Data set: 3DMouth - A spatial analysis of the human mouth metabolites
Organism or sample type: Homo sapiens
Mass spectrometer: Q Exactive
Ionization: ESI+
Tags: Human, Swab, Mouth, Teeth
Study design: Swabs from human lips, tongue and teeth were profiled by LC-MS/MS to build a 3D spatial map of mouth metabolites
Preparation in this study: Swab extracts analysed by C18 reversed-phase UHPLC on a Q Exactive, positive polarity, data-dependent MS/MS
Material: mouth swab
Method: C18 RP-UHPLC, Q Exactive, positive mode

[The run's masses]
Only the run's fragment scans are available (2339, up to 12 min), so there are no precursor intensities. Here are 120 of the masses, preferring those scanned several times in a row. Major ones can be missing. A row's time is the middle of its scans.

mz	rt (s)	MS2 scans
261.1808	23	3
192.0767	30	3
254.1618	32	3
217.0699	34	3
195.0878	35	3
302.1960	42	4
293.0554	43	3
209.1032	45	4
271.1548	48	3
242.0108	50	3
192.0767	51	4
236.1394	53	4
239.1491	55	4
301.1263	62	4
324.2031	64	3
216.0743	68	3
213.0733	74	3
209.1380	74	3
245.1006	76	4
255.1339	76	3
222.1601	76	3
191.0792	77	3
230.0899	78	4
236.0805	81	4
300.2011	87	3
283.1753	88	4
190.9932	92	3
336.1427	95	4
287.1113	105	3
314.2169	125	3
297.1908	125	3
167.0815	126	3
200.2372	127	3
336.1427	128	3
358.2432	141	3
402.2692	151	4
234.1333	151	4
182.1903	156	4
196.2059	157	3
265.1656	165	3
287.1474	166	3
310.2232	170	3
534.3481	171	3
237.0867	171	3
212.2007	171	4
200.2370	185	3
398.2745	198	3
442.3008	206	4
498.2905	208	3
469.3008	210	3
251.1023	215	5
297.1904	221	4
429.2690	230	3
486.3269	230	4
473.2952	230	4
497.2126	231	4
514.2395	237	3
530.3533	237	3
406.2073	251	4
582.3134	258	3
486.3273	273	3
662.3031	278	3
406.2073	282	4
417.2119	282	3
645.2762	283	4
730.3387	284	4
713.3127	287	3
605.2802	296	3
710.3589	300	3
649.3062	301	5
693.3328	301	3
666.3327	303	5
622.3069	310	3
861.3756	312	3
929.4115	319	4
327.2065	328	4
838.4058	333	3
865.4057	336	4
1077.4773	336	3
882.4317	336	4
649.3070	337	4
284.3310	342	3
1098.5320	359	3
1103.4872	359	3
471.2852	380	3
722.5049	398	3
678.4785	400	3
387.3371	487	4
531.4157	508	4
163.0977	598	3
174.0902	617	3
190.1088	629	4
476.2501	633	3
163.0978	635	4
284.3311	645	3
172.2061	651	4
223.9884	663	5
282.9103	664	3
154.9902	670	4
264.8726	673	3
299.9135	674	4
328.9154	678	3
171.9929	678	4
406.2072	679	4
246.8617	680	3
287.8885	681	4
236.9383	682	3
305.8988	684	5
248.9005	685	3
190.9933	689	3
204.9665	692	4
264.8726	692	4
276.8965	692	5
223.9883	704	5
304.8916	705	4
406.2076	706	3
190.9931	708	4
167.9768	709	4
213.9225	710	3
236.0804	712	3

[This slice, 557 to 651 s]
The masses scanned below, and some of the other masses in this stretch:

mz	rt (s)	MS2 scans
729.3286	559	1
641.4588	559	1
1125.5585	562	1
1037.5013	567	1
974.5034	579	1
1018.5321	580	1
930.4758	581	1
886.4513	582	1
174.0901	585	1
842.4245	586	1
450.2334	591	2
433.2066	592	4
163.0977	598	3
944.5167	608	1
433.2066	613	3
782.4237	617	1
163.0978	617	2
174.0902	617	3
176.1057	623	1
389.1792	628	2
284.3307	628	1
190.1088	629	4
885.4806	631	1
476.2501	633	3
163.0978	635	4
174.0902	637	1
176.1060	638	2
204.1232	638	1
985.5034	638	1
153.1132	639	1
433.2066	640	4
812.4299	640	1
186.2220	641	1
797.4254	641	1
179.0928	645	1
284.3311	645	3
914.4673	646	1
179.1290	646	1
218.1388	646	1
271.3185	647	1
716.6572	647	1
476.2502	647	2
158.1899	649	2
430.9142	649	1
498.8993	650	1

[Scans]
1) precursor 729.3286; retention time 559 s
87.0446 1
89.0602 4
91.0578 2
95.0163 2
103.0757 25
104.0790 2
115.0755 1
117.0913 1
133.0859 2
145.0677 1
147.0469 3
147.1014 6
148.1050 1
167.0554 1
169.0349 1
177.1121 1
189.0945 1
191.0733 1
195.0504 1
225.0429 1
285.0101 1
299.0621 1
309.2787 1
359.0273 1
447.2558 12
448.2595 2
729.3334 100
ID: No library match. Formula: undetermined. By mass alone: 89.0602 C4H9O2+.

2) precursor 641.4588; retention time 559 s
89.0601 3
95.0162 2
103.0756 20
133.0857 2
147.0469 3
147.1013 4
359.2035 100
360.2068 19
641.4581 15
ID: Tentative composition C34H66NaO9+.
Peaks: 103.0756 C5H11O2+ | 147.1013 C7H15O3+ | 641.4581 precursor

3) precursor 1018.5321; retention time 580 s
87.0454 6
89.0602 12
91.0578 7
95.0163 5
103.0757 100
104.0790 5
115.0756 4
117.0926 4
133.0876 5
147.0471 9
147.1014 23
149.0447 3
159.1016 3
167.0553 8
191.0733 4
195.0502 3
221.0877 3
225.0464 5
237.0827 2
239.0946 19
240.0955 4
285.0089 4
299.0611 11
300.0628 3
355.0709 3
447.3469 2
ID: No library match. Formula: undetermined. By mass alone: 89.0602 C4H9O2+, 87.0454 C4H7O2+.

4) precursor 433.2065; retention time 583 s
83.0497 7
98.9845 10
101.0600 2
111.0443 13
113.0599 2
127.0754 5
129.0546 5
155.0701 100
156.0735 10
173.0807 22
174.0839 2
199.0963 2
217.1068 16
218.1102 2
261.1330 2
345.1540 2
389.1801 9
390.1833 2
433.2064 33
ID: Tentatively 1,4,7,14,17,20-hexaoxacyclohexacosane-8,13,21,26-tetrone, O=C1CCCCC(=O)OCCOCCOC(=O)CCCCC(=O)OCCOCCO1 (C20H32O10, [M+H]+). Class: Carboxylic acids and derivatives.
Peaks: 83.0497 C5H7O+ | 111.0443 C6H7O2+ | 127.0754 C7H11O2+ | 129.0546 C6H9O3+ | 173.0807 C8H13O4+ | 217.1068 C10H17O5+ | 389.1801 C18H29O9+ (C2H4O lost) | 433.2064 precursor
Possible structures for C20H32O10 [M+H]+ (probability): 1,4,7,14,17,20-hexaoxacyclohexacosane-8,13,21,26-tetrone, O=C1CCCCC(=O)OCCOCCOC(=O)CCCCC(=O)OCCOCCO1, p=0.67 | not listed, p=0.33

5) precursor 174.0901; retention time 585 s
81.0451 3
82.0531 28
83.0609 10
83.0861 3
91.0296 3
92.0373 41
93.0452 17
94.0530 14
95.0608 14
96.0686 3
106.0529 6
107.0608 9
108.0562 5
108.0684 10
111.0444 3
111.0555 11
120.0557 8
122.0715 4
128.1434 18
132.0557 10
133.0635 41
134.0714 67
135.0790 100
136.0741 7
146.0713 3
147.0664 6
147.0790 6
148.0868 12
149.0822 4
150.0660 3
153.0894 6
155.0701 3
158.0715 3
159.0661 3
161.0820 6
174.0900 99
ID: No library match. Formula: undetermined.

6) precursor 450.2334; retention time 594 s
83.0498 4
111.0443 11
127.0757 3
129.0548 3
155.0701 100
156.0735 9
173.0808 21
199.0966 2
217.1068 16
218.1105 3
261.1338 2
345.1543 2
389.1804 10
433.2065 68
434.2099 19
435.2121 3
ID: [M+NH4]+ of C20H32O10, probably 1,4,7,14,17,20-hexaoxacyclohexacosane-8,13,21,26-tetrone, O=C1CCCCC(=O)OCCOCCOC(=O)CCCCC(=O)OCCOCCO1. Class: Carboxylic acids and derivatives.
Peaks: 83.0498 C5H7O+ | 111.0443 C6H7O2+ | 173.0808 C8H13O4+ | 217.1068 C10H17O5+ | 389.1804 C18H29O9+ (C2H7NO lost) | 433.2065 C20H33O10+ (NH3 lost)
Possible structures for C20H32O10 [M+NH4]+ (probability): 1,4,7,14,17,20-hexaoxacyclohexacosane-8,13,21,26-tetrone, O=C1CCCCC(=O)OCCOCCOC(=O)CCCCC(=O)OCCOCCO1, p=0.74 | not listed, p=0.26

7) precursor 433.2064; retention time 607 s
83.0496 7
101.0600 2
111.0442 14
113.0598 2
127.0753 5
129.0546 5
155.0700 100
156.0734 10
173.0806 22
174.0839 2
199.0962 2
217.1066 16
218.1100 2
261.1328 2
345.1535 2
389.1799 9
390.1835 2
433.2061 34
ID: Tentatively 1,4,7,14,17,20-hexaoxacyclohexacosane-8,13,21,26-tetrone, O=C1CCCCC(=O)OCCOCCOC(=O)CCCCC(=O)OCCOCCO1 (C20H32O10, [M+H]+). Class: Carboxylic acids and derivatives.
Peaks: 83.0496 C5H7O+ | 111.0442 C6H7O2+ | 127.0753 C7H11O2+ | 129.0546 C6H9O3+ | 173.0806 C8H13O4+ | 217.1066 C10H17O5+ | 389.1799 C18H29O9+ (C2H4O lost) | 433.2061 precursor
Possible structures for C20H32O10 [M+H]+ (probability): 1,4,7,14,17,20-hexaoxacyclohexacosane-8,13,21,26-tetrone, O=C1CCCCC(=O)OCCOCCOC(=O)CCCCC(=O)OCCOCCO1, p=0.67 | not listed, p=0.33

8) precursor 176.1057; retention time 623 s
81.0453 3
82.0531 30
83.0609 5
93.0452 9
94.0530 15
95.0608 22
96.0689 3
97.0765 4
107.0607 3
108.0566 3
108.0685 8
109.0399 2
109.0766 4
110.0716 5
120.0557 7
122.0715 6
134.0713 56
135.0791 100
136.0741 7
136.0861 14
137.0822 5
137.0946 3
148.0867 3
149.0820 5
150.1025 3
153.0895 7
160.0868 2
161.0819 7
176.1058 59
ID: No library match. Tentative formulas, best first: C11H14NO+ 0.45.

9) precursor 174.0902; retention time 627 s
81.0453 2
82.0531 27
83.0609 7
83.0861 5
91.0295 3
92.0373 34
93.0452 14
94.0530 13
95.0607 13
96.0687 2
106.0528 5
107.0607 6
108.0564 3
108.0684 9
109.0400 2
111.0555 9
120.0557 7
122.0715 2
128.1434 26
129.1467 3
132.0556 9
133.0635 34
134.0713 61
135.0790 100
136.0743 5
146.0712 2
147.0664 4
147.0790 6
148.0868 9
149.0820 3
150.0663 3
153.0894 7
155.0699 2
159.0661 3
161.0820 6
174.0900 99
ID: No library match. Formula: undetermined.

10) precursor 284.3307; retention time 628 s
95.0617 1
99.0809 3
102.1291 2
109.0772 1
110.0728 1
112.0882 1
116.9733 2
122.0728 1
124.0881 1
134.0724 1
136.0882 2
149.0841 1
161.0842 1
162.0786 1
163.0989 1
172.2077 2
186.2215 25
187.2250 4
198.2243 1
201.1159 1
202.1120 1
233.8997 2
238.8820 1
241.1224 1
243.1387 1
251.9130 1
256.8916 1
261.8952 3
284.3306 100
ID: Tentative composition C19H42N+. This scan alone may not settle the call.
Peaks: 102.1291 C6H16N+ | 172.2077 C11H26N+ | 186.2215 C12H28N+ (C7H14 lost) | 284.3306 precursor

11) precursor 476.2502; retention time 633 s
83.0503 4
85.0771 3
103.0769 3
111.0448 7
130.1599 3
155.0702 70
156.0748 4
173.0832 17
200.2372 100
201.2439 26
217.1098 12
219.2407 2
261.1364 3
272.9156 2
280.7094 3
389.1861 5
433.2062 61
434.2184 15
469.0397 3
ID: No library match. Tentative formulas, best first: C22H38NO10+ 0.30.

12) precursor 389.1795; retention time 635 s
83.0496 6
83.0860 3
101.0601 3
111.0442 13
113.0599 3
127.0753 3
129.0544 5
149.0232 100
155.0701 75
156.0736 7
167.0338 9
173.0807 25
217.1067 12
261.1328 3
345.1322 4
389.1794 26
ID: Tentatively 1,4,7,14,17-pentaoxacyclotricosane-8,13,18,23-tetrone, O=C1CCCCC(=O)OCCOC(=O)CCCCC(=O)OCCOCCO1 (C18H28O9, [M+H]+).
Peaks: 83.0496 C5H7O+ | 111.0442 C6H7O2+ | 129.0544 C6H9O3+ | 149.0232 C8H5O3+ | 167.0338 C8H7O4+ | 173.0807 C8H13O4+ | 217.1067 C10H17O5+ | 389.1794 precursor
Possible structures for C18H28O9 [M+H]+ (probability): 1,4,7,14,17-pentaoxacyclotricosane-8,13,18,23-tetrone, O=C1CCCCC(=O)OCCOC(=O)CCCCC(=O)OCCOCCO1, p=0.65 | not listed, p=0.35

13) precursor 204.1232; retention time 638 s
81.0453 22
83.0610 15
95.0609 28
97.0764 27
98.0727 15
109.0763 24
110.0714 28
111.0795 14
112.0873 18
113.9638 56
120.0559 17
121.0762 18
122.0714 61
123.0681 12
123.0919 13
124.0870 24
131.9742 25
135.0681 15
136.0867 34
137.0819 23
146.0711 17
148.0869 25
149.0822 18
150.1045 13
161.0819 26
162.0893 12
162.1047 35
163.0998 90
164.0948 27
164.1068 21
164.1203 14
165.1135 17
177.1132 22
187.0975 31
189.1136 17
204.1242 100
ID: Composition C10H14N5+; not identified further. This scan alone may not settle the call.
Peaks: 81.0453 C4H5N2+ | 83.0610 C4H7N2+ | 95.0609 C5H7N2+ | 97.0764 C5H9N2+ | 98.0727 C4H8N3+ | 109.0763 C6H9N2+ (C4H5N3 lost) | 110.0714 C5H8N3+ (C5H6N2 lost) | 112.0873 C5H10N3+ (C5H4N2 lost) | 120.0559 C6H6N3+ (C4H8N2 lost) | 121.0762 C7H9N2+ (C3H5N3 lost) | 122.0714 C6H8N3+ (C4H6N2 lost) | 123.0681 C5H7N4+ (C5H7N lost) | 123.0919 C7H11N2+ (C3H3N3 lost) | 124.0870 C6H10N3+ (C4H4N2 lost) | 135.0681 C6H7N4+ (C4H7N lost) | 136.0867 C7H10N3+ (C3H4N2 lost) | 137.0819 C6H9N4+ (C4H5N lost) | 146.0711 C8H8N3+ (C2H6N2 lost) | 148.0869 C8H10N3+ (C2H4N2 lost) | 149.0822 C7H9N4+ (C3H5N lost) | 150.1045 C8H12N3+ (C2H2N2 lost) | 161.0819 C8H9N4+ (C2H5N lost) | 162.1047 C9H12N3+ (CH2N2 lost) | 163.0998 C8H11N4+ (C2H3N lost) | 164.0948 C7H10N5+ (C3H4 lost) | 164.1203 C9H14N3+ (CN2 lost) | 165.1135 C8H13N4+ (C2HN lost) | 187.0975 C10H11N4+ (NH3 lost) | 204.1242 precursor

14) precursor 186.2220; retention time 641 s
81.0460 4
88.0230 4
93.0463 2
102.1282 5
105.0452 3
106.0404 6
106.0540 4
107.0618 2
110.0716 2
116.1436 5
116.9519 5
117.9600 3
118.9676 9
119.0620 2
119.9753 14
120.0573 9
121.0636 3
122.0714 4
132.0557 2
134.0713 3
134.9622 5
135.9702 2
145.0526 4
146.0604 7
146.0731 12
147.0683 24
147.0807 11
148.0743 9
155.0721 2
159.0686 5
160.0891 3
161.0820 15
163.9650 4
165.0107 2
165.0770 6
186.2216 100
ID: Tentative composition C12H28N+. May be an in-source fragment.

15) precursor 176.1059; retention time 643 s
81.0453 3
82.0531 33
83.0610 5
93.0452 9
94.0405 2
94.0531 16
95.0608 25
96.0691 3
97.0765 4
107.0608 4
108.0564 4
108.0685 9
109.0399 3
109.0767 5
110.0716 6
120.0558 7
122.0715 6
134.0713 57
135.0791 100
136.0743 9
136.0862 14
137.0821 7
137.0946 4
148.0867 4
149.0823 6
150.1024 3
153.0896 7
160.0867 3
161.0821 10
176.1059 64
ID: Tentative composition C11H14NO+. This scan alone may not settle the call.
Peaks: 135.0791 C9H11O+ (C2H3N lost) | 176.1059 precursor

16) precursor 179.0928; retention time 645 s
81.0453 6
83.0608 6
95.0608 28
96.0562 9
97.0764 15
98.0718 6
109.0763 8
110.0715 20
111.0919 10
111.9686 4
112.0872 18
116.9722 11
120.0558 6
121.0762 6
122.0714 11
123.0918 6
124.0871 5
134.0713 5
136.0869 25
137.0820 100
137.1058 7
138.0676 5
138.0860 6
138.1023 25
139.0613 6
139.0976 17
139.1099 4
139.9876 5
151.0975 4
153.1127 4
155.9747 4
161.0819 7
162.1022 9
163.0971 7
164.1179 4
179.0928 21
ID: Ion C8H11N4O+, likely [M+H]+ of C8H10N4O; structure open.
Peaks: 81.0453 C4H5N2+ (C4H6N2O lost) | 83.0608 C4H7N2+ (C4H4N2O lost) | 95.0608 C5H7N2+ (C3H4N2O lost) | 96.0562 C4H6N3+ (C4H5NO lost) | 97.0764 C5H9N2+ (C3H2N2O lost) | 98.0718 C4H8N3+ (C4H3NO lost) | 109.0763 C6H9N2+ (C2H2N2O lost) | 110.0715 C5H8N3+ (C3H3NO lost) | 111.0919 C6H11N2+ (C2N2O lost) | 112.0872 C5H10N3+ (C3HNO lost) | 120.0558 C6H6N3+ (C2H5NO lost) | 121.0762 C7H9N2+ (CH2N2O lost) | 122.0714 C6H8N3+ (C2H3NO lost) | 123.0918 C7H11N2+ (CN2O lost) | 124.0871 C6H10N3+ (C2HNO lost) | 134.0713 C7H8N3+ (CH3NO lost) | 136.0869 C7H10N3+ (HNCO lost) | 137.0820 C6H9N4+ (C2H2O lost) | 138.0676 C6H8N3O+ (C2H3N lost) | 139.0613 C5H7N4O+ (C3H4 lost) | 151.0975 C7H11N4+ (CO lost) | 161.0819 C8H9N4+ (H2O lost) | 179.0928 precursor

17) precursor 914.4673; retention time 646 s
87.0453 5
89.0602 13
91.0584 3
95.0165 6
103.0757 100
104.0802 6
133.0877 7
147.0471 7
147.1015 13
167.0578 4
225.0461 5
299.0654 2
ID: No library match. Formula: undetermined. By mass alone: 89.0602 C4H9O2+, 87.0453 C4H7O2+.

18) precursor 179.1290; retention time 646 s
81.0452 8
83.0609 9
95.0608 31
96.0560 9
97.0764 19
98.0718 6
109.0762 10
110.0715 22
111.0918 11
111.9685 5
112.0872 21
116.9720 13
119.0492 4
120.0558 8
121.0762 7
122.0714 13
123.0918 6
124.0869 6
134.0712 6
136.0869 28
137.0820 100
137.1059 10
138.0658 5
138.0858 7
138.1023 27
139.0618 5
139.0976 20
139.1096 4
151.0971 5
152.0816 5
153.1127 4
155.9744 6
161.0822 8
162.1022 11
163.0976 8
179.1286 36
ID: Composition C9H15N4+; not identified further. This scan alone may not settle the call.
Peaks: 81.0452 C4H5N2+ (C5H10N2 lost) | 83.0609 C4H7N2+ (C5H8N2 lost) | 95.0608 C5H7N2+ (C4H8N2 lost) | 96.0560 C4H6N3+ (C5H9N lost) | 97.0764 C5H9N2+ (C4H6N2 lost) | 98.0718 C4H8N3+ (C5H7N lost) | 109.0762 C6H9N2+ (C3H6N2 lost) | 110.0715 C5H8N3+ (C4H7N lost) | 111.0918 C6H11N2+ (C3H4N2 lost) | 112.0872 C5H10N3+ (C4H5N lost) | 120.0558 C6H6N3+ (C3H9N lost) | 121.0762 C7H9N2+ (C2H6N2 lost) | 122.0714 C6H8N3+ (C3H7N lost) | 123.0918 C7H11N2+ (C2H4N2 lost) | 124.0869 C6H10N3+ (C3H5N lost) | 134.0712 C7H8N3+ (C2H7N lost) | 136.0869 C7H10N3+ (C2H5N lost) | 137.0820 C6H9N4+ (C3H6 lost) | 138.1023 C7H12N3+ (C2H3N lost) | 139.0976 C6H11N4+ (C3H4 lost) | 151.0971 C7H11N4+ (C2H4 lost) | 162.1022 C9H12N3+ (NH3 lost) | 163.0976 C8H11N4+ (CH4 lost) | 179.1286 precursor

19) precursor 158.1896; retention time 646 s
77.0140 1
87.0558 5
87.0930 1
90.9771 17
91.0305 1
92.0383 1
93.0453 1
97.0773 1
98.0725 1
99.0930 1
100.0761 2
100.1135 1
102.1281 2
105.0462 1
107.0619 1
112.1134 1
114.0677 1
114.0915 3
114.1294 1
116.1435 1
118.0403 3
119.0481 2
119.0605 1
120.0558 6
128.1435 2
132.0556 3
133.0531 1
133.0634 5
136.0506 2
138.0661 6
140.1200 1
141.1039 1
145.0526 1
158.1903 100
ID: Likely inorganic or metal-containing ion. This scan alone may not settle the call.

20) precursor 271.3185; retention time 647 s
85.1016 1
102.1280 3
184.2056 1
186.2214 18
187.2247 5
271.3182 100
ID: Tentative composition C18H40N+. Class: Organonitrogen compounds. The selected precursor is its M+1 isotope peak.

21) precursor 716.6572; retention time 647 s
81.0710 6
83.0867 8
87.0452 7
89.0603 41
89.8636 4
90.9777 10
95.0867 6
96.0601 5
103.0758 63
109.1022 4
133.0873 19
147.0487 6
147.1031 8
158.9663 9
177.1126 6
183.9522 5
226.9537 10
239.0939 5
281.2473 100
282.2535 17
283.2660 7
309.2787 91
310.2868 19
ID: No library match. Formula: undetermined. By mass alone: 95.0867 C7H11+, 89.0603 C4H9O2+, 87.0452 C4H7O2+, 83.0867 C6H11+, 81.0710 C6H9+. Commonly read as 89.0603 (polyethylene glycol unit), though other structures fit.

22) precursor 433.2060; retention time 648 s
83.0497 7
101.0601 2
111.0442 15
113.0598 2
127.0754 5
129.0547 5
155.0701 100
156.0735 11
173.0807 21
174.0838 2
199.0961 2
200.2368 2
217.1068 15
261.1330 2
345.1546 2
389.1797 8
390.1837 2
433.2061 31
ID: Tentatively 1,4,7,14,17,20-hexaoxacyclohexacosane-8,13,21,26-tetrone, O=C1CCCCC(=O)OCCOCCOC(=O)CCCCC(=O)OCCOCCO1 (C20H32O10, [M+H]+). Class: Carboxylic acids and derivatives.
Peaks: 83.0497 C5H7O+ | 111.0442 C6H7O2+ | 127.0754 C7H11O2+ | 129.0547 C6H9O3+ | 173.0807 C8H13O4+ | 217.1068 C10H17O5+ | 389.1797 C18H29O9+ (C2H4O lost) | 433.2061 precursor
Possible structures for C20H32O10 [M+H]+ (probability): 1,4,7,14,17,20-hexaoxacyclohexacosane-8,13,21,26-tetrone, O=C1CCCCC(=O)OCCOCCOC(=O)CCCCC(=O)OCCOCCO1, p=0.67 | not listed, p=0.33

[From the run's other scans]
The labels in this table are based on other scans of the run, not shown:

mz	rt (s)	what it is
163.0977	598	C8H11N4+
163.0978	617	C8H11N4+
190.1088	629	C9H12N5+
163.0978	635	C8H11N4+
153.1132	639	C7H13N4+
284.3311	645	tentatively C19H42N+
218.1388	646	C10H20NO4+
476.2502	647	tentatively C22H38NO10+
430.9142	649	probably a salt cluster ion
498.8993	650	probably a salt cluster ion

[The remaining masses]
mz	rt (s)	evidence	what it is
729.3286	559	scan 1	unknown
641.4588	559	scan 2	tentatively C34H66NaO9+
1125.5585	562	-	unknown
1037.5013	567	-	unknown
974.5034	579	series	probably an ethoxylated polymer, in a series with steps of C2H4O
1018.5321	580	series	probably an ethoxylated polymer, in a series with steps of C2H4O
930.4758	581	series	probably an ethoxylated polymer, in a series with steps of C2H4O
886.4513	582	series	probably an ethoxylated polymer, in a series with steps of C2H4O
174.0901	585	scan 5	unknown
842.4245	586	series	probably an ethoxylated polymer, in a series with steps of C2H4O
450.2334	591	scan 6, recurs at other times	likely 1,4,7,14,17,20-hexaoxacyclohexacosane-8,13,21,26-tetrone, C20H32O10 [M+NH4]+, usually a lab contaminant (perhaps background, or a peak's tail)
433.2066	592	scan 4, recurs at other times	tentatively 1,4,7,14,17,20-hexaoxacyclohexacosane-8,13,21,26-tetrone, C20H32O10 [M+H]+, usually a lab contaminant (perhaps background, or a peak's tail)
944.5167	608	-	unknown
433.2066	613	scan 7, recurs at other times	tentatively 1,4,7,14,17,20-hexaoxacyclohexacosane-8,13,21,26-tetrone, C20H32O10 [M+H]+, usually a lab contaminant (perhaps background, or a peak's tail)
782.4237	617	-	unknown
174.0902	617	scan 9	unknown
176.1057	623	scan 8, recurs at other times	unknown (perhaps background, or a peak's tail)
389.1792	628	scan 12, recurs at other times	tentatively 1,4,7,14,17-pentaoxacyclotricosane-8,13,18,23-tetrone, C18H28O9 [M+H]+, usually a lab contaminant (perhaps background, or a peak's tail)
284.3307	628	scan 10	tentatively C19H42N+
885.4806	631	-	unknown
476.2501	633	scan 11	unknown
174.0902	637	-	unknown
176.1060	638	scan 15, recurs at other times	tentatively C11H14NO+ (perhaps background, or a peak's tail)
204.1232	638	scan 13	probably C10H14N5+
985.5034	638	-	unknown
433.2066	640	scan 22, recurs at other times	tentatively 1,4,7,14,17,20-hexaoxacyclohexacosane-8,13,21,26-tetrone, C20H32O10 [M+H]+, usually a lab contaminant (perhaps background, or a peak's tail)
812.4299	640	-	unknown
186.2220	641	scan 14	tentatively C12H28N+
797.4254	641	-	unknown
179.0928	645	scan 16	probably C8H10N4O [M+H]+
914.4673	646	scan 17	unknown
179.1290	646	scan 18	probably C9H15N4+
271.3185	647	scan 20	perhaps an isotope peak of C18H40N+
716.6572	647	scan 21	unknown
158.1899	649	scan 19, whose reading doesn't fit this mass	unknown